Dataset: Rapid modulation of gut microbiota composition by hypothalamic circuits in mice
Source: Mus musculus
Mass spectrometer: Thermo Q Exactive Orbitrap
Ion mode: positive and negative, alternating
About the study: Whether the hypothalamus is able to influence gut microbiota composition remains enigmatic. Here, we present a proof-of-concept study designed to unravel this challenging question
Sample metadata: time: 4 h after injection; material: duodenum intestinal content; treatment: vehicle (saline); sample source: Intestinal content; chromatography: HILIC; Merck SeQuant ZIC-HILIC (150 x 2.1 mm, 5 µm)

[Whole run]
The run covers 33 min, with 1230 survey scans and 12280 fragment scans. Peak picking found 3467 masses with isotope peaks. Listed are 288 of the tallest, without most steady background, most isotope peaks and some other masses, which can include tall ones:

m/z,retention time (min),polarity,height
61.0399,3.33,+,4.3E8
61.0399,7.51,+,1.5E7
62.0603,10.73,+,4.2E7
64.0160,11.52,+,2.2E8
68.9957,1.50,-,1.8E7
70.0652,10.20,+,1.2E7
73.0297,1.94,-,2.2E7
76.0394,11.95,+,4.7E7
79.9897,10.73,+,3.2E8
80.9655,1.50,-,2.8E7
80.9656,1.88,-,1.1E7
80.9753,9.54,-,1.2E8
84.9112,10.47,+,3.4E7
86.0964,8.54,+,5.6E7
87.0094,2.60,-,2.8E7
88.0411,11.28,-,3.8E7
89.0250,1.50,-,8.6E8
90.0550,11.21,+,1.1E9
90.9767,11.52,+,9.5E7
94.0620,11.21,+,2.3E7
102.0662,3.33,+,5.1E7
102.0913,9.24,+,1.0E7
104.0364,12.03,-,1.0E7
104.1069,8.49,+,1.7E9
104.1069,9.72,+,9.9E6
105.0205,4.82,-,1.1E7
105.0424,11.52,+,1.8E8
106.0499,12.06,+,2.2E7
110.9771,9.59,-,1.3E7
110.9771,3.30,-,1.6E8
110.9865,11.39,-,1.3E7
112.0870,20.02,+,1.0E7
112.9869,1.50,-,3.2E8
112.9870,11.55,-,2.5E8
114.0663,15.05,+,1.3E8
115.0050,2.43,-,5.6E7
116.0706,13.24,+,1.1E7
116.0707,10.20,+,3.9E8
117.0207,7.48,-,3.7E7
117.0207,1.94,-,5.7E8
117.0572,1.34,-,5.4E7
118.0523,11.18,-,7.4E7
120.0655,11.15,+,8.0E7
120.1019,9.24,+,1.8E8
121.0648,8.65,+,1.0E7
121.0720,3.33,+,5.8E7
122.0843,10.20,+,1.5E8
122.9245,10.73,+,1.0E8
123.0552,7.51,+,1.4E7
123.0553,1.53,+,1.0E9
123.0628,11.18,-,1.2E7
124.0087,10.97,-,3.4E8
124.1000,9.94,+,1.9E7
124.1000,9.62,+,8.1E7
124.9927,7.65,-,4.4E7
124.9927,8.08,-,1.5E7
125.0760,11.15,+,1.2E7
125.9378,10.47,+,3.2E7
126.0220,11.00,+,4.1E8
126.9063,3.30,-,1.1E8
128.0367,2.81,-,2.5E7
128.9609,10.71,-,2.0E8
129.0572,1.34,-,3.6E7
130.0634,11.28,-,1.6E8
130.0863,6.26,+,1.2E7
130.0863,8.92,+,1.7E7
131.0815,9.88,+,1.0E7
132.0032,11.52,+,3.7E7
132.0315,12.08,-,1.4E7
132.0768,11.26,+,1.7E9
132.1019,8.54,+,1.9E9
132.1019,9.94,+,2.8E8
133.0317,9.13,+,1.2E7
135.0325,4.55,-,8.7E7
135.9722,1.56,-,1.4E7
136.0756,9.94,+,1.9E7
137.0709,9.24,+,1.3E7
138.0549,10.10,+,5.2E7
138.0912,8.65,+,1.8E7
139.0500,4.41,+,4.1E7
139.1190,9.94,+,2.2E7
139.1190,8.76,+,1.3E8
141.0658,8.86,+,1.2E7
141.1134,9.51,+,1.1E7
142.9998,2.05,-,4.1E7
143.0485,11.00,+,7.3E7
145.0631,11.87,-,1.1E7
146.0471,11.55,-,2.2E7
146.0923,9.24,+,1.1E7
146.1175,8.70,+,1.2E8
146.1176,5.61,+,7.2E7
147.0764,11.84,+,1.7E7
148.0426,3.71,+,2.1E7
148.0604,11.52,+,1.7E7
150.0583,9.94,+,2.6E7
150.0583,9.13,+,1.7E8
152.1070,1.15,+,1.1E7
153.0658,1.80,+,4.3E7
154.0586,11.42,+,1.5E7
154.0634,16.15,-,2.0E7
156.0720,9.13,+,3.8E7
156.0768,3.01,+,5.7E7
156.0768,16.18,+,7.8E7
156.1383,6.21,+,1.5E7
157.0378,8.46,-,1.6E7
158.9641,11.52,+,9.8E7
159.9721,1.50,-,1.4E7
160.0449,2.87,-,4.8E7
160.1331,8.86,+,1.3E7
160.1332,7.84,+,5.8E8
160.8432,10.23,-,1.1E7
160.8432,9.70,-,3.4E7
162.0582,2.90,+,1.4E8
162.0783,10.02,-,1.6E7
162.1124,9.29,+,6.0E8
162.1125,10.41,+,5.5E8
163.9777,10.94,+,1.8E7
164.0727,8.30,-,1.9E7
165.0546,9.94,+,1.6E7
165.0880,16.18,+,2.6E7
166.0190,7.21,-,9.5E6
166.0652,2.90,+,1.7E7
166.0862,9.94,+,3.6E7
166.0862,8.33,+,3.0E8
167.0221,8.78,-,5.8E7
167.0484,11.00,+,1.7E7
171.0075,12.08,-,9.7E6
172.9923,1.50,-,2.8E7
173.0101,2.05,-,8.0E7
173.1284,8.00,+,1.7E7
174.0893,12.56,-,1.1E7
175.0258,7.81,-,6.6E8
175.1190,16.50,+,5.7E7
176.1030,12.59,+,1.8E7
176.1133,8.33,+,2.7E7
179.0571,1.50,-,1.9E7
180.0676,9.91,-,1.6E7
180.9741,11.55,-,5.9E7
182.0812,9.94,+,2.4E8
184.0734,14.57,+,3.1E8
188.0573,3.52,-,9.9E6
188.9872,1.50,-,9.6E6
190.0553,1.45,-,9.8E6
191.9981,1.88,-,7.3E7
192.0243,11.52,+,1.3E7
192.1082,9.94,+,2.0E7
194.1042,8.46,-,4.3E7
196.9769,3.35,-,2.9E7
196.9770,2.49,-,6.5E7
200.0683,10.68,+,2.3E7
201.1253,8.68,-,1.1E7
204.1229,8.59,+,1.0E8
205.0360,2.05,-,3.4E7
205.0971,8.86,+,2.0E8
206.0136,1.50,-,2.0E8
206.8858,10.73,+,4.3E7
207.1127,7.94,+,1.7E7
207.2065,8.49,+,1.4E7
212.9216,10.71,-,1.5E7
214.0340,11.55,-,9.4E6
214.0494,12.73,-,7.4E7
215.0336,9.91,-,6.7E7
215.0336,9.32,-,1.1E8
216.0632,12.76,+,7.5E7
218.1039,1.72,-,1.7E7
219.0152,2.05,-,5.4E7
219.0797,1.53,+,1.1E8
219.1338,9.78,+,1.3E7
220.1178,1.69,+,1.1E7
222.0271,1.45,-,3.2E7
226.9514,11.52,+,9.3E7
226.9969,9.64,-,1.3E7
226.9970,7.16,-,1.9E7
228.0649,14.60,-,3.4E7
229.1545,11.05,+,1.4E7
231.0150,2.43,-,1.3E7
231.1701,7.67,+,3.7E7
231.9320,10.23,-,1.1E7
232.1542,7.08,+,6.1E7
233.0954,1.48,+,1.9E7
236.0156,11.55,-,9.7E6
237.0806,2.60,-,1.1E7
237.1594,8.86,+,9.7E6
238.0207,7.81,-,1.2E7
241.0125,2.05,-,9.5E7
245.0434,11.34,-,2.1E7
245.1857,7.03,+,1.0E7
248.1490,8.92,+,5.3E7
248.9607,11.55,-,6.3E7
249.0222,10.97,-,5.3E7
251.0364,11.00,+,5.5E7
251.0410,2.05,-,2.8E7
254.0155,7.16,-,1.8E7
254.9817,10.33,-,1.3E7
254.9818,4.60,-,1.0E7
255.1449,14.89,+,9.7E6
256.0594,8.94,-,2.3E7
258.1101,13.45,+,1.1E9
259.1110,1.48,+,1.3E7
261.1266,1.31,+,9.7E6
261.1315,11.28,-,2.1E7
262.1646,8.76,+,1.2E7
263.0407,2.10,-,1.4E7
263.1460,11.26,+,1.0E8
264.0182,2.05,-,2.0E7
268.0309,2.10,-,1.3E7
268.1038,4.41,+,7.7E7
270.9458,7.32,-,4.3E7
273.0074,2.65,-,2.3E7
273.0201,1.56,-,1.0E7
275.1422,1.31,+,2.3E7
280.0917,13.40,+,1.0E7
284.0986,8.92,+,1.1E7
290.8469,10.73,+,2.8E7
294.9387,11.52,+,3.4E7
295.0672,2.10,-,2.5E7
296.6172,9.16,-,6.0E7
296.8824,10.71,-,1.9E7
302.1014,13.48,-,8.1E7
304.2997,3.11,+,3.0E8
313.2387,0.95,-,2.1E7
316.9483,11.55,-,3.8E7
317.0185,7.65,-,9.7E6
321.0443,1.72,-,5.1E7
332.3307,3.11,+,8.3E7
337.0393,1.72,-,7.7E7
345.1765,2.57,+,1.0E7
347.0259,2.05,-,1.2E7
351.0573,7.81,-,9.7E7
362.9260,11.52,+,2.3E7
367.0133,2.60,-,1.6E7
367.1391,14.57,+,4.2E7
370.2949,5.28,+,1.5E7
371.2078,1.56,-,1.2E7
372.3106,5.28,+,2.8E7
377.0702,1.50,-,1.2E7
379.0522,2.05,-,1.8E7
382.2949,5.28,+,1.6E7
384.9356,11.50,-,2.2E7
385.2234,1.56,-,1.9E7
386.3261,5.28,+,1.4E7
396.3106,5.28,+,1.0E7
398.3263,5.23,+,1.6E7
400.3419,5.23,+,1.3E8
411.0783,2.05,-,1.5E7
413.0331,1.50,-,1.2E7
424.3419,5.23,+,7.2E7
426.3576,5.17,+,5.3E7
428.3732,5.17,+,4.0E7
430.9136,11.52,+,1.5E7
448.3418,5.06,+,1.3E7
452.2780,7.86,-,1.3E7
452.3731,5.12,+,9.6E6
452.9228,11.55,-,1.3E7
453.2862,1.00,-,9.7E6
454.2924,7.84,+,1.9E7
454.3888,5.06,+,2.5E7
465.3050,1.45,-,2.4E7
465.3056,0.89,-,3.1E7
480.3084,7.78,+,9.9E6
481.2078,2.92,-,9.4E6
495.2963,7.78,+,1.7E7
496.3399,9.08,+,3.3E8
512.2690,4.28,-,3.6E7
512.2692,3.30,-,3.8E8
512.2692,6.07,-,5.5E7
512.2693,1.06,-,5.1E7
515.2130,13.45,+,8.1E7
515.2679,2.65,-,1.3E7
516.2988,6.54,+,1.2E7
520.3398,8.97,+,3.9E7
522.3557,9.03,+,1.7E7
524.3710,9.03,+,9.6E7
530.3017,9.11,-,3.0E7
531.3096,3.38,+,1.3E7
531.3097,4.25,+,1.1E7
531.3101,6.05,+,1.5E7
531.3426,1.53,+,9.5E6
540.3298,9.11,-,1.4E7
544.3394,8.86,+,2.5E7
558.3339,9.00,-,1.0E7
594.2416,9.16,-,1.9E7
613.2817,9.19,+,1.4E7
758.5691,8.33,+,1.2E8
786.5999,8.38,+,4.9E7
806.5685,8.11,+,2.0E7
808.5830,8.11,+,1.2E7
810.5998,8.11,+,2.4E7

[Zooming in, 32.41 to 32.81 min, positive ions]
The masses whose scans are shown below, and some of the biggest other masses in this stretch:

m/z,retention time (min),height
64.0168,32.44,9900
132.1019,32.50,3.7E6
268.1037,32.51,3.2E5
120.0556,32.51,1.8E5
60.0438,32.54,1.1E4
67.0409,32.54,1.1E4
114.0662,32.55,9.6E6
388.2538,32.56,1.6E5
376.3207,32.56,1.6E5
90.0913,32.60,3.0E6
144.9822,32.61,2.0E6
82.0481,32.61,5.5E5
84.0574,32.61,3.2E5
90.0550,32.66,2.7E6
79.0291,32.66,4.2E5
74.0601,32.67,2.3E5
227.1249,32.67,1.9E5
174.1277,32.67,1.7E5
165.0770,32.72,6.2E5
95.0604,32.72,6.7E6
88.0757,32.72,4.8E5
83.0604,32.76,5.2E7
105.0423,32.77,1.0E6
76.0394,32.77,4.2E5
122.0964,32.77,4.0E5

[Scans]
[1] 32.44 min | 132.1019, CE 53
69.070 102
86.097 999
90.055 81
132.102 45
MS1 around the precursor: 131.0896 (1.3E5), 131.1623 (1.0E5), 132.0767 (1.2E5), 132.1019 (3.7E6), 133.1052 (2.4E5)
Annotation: [M+H]+ of C6H13NO2; a weak lead is Leucine, CC(C)CC(N)C(=O)O or something close to it. (p = 0.55). Likely class: Carboxylic acids and derivatives.
Ranked candidates for C6H13NO2 [M+H]+: Leucine, CC(C)CC(N)C(=O)O 0.39 | Isoleucine, CCC(C)C(N)C(=O)O 0.10 | none of these 0.51
Peak formulas, by exact mass: 69.070 = C5H9+ (loss of CH5NO2) | 86.097 = C5H12N+ (loss of CH2O2) | 90.055 = C3H8NO2+ (loss of C3H6) | 132.102 = precursor

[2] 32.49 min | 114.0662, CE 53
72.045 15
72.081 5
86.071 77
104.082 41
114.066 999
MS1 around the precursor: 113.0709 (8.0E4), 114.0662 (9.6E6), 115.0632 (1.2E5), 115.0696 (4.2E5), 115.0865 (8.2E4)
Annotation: Likely Creatinine, CN1CC(=O)NC1=N (C4H7N3O, [M+H]+). (p = 0.71).
Ranked candidates: Creatinine, CN1CC(=O)NC1=N as [M+H]+ 0.71 | Creatine, CN(CC(=O)O)C(=N)N as [M+H-H2O]+ 0.05 | none of these 0.24
Peak formulas, by exact mass: 72.045 = C3H6NO+ (loss of CH2N2) | 86.071 = C3H8N3+ (loss of CO) | 114.066 = precursor

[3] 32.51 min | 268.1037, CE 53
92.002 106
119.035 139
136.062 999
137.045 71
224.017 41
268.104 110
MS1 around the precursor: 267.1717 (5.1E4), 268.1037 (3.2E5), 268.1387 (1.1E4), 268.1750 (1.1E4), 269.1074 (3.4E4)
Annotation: Likely Adenosine, Nc1ncnc2c1ncn2C1OC(CO)C(O)C1O (C10H13N5O4, [M+H]+). (p = 0.84). Likely class: Purine nucleosides.
Ranked candidates for C10H13N5O4 [M+H]+: Adenosine, Nc1ncnc2c1ncn2C1OC(CO)C(O)C1O 0.84 | none of these 0.16
Peak formulas, by exact mass: 119.035 = C5H3N4+ | 136.062 = C5H6N5+ protonated adenine | 137.045 = C5H5N4O+ | 268.104 = precursor

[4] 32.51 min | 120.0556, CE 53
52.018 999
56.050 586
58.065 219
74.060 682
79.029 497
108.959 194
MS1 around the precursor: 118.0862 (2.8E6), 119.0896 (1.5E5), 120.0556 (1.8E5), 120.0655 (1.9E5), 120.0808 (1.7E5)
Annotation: Ion formula C6H6N3+; adduct and structure open. The spectrum may be mixed.

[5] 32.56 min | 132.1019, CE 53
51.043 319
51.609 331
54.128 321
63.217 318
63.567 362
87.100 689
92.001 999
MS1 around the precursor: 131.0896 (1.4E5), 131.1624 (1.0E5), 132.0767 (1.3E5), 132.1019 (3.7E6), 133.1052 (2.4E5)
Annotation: Ion formula C6H14NO2+; adduct and structure open. Some main peaks are unassigned, so the spectrum may be mixed.

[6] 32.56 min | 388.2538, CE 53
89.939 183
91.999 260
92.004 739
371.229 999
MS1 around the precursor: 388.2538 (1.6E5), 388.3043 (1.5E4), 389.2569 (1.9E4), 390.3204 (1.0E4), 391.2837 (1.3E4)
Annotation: Ion formula probably C16H38NO9+. This scan alone may not settle the call.

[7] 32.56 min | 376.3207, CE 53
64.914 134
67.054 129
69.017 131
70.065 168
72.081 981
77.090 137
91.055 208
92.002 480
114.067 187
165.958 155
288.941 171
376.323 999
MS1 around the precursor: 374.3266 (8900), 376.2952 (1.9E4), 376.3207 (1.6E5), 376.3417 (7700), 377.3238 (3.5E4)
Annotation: Likely formula C24H41NO2 ([M+H]+, ion C24H42NO2+). This scan alone may not settle the call. (p = 0.87).
Ranked candidates for C24H41NO2 [M+H]+: CCCCCC=CCC=CCC=CCC=CCCCC(=O)OCCN(C)C 0.44 | CCCCCCC#CC1CCCC1CC=CCCCC(=O)OCCN(C)C 0.13 | N-(4-hydroxybutyl)icosa-5,8,11,14-tetraenamide, CCCCCC=CCC=CCC=CCC=CCCCC(=O)NCCCCO 0.06 | none of these 0.37
Peak formulas, by exact mass: 67.054 = C5H7+ | 70.065 = C4H8N+ | 72.081 = C4H10N+ | 91.055 = C7H7+ | 376.323 = precursor

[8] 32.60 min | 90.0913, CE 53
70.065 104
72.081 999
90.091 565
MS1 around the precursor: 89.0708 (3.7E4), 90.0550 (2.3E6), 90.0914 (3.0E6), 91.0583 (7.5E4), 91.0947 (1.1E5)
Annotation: Likely Dimethylethanolamine, CN(C)CCO (C4H11NO, [M+H]+). (p = 0.77). Likely class: Organonitrogen compounds.
Ranked candidates for C4H11NO [M+H]+: Dimethylethanolamine, CN(C)CCO 0.77 | none of these 0.23
Peak formulas, by exact mass: 72.081 = C4H10N+ (loss of H2O) | 90.091 = precursor

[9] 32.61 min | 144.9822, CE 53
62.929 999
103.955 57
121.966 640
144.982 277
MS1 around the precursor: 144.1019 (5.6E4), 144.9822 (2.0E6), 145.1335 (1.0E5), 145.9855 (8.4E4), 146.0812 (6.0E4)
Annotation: Reads as inorganic or metal-containing ion. (p = 0.80)

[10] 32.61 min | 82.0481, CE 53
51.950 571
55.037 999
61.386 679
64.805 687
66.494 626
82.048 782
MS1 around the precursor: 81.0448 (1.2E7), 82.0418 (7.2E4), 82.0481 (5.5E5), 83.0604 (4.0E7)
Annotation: Ion formula C4H5N2+; adduct and structure open. The selected precursor is its M+1 isotope peak.

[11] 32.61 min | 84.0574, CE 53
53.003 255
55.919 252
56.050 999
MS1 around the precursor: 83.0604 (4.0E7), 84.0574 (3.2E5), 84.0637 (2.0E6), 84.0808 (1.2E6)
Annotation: Likely formula C3H5N3 ([M+H]+, ion C3H6N3+). The spectrum may be mixed.

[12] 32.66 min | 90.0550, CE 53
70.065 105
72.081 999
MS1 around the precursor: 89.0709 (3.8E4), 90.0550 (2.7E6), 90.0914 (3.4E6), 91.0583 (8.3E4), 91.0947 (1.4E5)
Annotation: Ion formula C3H8NO2+; adduct and structure open. Some main peaks are unassigned, so the spectrum may be mixed. The spectrum may be mixed.

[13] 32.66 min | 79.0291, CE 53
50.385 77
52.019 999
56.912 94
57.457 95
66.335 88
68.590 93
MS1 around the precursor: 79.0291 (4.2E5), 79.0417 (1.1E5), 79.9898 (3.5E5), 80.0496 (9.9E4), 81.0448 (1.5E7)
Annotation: Likely formula C4H2N2 ([M+H]+, ion C4H3N2+). This scan alone may not settle the call. (p = 0.78).
Peak formulas, by exact mass: 52.019 = C3H2N+ (loss of HCN)

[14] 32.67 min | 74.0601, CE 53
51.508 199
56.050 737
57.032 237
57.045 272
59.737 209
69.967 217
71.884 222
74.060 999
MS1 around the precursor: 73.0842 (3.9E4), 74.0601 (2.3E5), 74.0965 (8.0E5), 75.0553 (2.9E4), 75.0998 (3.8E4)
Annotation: Likely formula C3H7NO ([M+H]+, ion C3H8NO+). The spectrum may be mixed.

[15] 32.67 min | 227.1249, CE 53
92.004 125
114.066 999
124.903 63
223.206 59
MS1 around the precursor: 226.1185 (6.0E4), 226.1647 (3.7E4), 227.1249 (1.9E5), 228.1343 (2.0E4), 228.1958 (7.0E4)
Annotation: Ion formula C8H15N6O2+; adduct and structure open. This scan alone may not settle the call. (p = 0.96).
Peak formulas, by exact mass: 114.066 = C4H8N3O+

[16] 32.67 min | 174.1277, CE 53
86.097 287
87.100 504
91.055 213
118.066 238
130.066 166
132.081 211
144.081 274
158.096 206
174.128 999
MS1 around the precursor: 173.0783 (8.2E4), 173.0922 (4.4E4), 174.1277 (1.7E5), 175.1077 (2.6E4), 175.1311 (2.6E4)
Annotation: Ion formula C12H16N+; adduct and structure open. (p = 0.98).
Peak formulas, by exact mass: 86.097 = C5H12N+ (loss of C7H4) | 91.055 = C7H7+ (loss of C5H9N) | 118.066 = C8H8N+ (loss of C4H8) | 130.066 = C9H8N+ (loss of C3H8) | 132.081 = C9H10N+ (loss of C3H6) | 144.081 = C10H10N+ (loss of C2H6) | 158.096 = C11H12N+ (loss of CH4) | 174.128 = precursor

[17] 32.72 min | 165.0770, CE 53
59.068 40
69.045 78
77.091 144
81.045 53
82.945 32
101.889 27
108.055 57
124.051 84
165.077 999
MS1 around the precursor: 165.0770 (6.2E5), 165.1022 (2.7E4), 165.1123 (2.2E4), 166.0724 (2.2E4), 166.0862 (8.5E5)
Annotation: Ion formula probably C7H9N4O+. (p = 0.84).
Peak formulas, by exact mass: 69.045 = C3H5N2+ (loss of C4H4N2O) | 81.045 = C4H5N2+ (loss of C3H4N2O) | 108.055 = C5H6N3+ (loss of C2H3NO) | 124.051 = C5H6N3O+ (loss of C2H3N) | 165.077 = precursor

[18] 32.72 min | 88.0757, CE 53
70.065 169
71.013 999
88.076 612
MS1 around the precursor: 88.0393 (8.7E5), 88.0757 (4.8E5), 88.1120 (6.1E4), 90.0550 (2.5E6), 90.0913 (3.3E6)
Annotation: Ion formula C4H10NO+; adduct and structure open. This scan alone may not settle the call. The spectrum may be mixed.

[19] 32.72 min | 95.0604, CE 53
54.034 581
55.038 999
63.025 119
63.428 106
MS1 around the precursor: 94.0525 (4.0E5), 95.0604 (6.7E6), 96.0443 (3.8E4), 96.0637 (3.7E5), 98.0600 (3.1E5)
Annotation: Ion formula probably C5H7N2+. Some main peaks are unassigned, so the spectrum may be mixed.

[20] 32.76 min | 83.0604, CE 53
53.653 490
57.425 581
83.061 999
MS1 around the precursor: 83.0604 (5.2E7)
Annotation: Ion formula C4H7N2+; adduct and structure open. This scan alone may not settle the call. Some main peaks are unassigned, so the spectrum may be mixed.

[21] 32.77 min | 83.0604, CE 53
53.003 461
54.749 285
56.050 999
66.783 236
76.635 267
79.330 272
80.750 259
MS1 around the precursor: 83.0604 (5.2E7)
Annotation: Likely formula C4H6N2 ([M+H]+, ion C4H7N2+). Some main peaks are unassigned, so the spectrum may be mixed.

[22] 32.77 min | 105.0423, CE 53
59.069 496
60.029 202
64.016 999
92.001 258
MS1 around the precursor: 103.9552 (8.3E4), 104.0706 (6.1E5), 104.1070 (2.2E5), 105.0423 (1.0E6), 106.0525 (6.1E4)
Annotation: Ion formula probably C4H6N2Na+. (p = 0.51).
Peak formulas, by exact mass: 64.016 = C2H3NNa+ (loss of C2H3N)

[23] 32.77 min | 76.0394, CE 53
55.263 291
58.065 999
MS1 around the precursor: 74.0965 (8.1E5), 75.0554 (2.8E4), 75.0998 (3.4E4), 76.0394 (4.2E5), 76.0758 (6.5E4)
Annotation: Ion formula probably C2H6NO2+. This scan alone may not settle the call. Some main peaks are unassigned, so the spectrum may be mixed.

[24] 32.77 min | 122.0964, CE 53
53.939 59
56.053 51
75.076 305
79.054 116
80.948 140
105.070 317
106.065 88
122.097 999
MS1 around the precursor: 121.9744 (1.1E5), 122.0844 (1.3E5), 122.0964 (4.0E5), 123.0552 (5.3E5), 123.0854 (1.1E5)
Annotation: Tentatively Phenethylamine, NCCc1ccccc1 (C8H11N, [M+H]+).

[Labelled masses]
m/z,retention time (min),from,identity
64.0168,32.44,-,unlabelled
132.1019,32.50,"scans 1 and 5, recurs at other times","tentatively Leucine or an isomer, C6H13NO2 [M+H]+ (perhaps background, or a peak's tail)"
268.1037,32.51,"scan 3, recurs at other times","likely Adenosine, C10H13N5O4 [M+H]+ (perhaps background, or a peak's tail)"
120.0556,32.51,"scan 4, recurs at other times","probably C6H6N3+ (the spectrum may be mixed) (perhaps background, or a peak's tail)"
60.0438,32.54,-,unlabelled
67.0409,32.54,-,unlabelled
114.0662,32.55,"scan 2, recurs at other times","likely Creatinine, C4H7N3O [M+H]+ (perhaps background, or a peak's tail)"
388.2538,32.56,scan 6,tentatively C16H38NO9+
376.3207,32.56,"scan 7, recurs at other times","probably C24H41NO2 [M+H]+ (perhaps background, or a peak's tail)"
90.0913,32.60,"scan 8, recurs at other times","likely Dimethylethanolamine, C4H11NO [M+H]+ (perhaps background, or a peak's tail)"
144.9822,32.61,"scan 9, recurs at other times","probably an inorganic or metal-containing ion (perhaps background, or a peak's tail)"
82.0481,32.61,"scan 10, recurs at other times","perhaps an isotope peak of C4H5N2+ (perhaps background, or a peak's tail)"
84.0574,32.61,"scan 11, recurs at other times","probably C3H5N3 [M+H]+ (the spectrum may be mixed) (perhaps background, or a peak's tail)"
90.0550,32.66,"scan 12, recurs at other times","probably C3H8NO2+ (the spectrum may be mixed) (perhaps background, or a peak's tail)"
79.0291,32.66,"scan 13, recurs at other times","probably C4H2N2 [M+H]+ (perhaps background, or a peak's tail)"
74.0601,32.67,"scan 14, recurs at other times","probably C3H7NO [M+H]+ (the spectrum may be mixed) (perhaps background, or a peak's tail)"
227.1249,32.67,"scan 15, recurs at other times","probably C8H15N6O2+ (perhaps background, or a peak's tail)"
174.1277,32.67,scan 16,C12H16N+
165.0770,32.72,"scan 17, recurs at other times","tentatively C7H9N4O+ (perhaps background, or a peak's tail)"
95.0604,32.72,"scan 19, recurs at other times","tentatively C5H7N2+ (the spectrum may be mixed) (perhaps background, or a peak's tail)"
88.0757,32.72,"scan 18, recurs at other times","probably C4H10NO+ (the spectrum may be mixed) (perhaps background, or a peak's tail)"
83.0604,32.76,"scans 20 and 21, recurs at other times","probably C4H6N2 [M+H]+ (the spectrum may be mixed) (perhaps background, or a peak's tail)"
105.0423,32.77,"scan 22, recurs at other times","tentatively C4H6N2Na+ (perhaps background, or a peak's tail)"
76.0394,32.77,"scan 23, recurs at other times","tentatively C2H6NO2+ (the spectrum may be mixed) (perhaps background, or a peak's tail)"
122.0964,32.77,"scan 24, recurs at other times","tentatively Phenethylamine, C8H11N [M+H]+ (perhaps background, or a peak's tail)"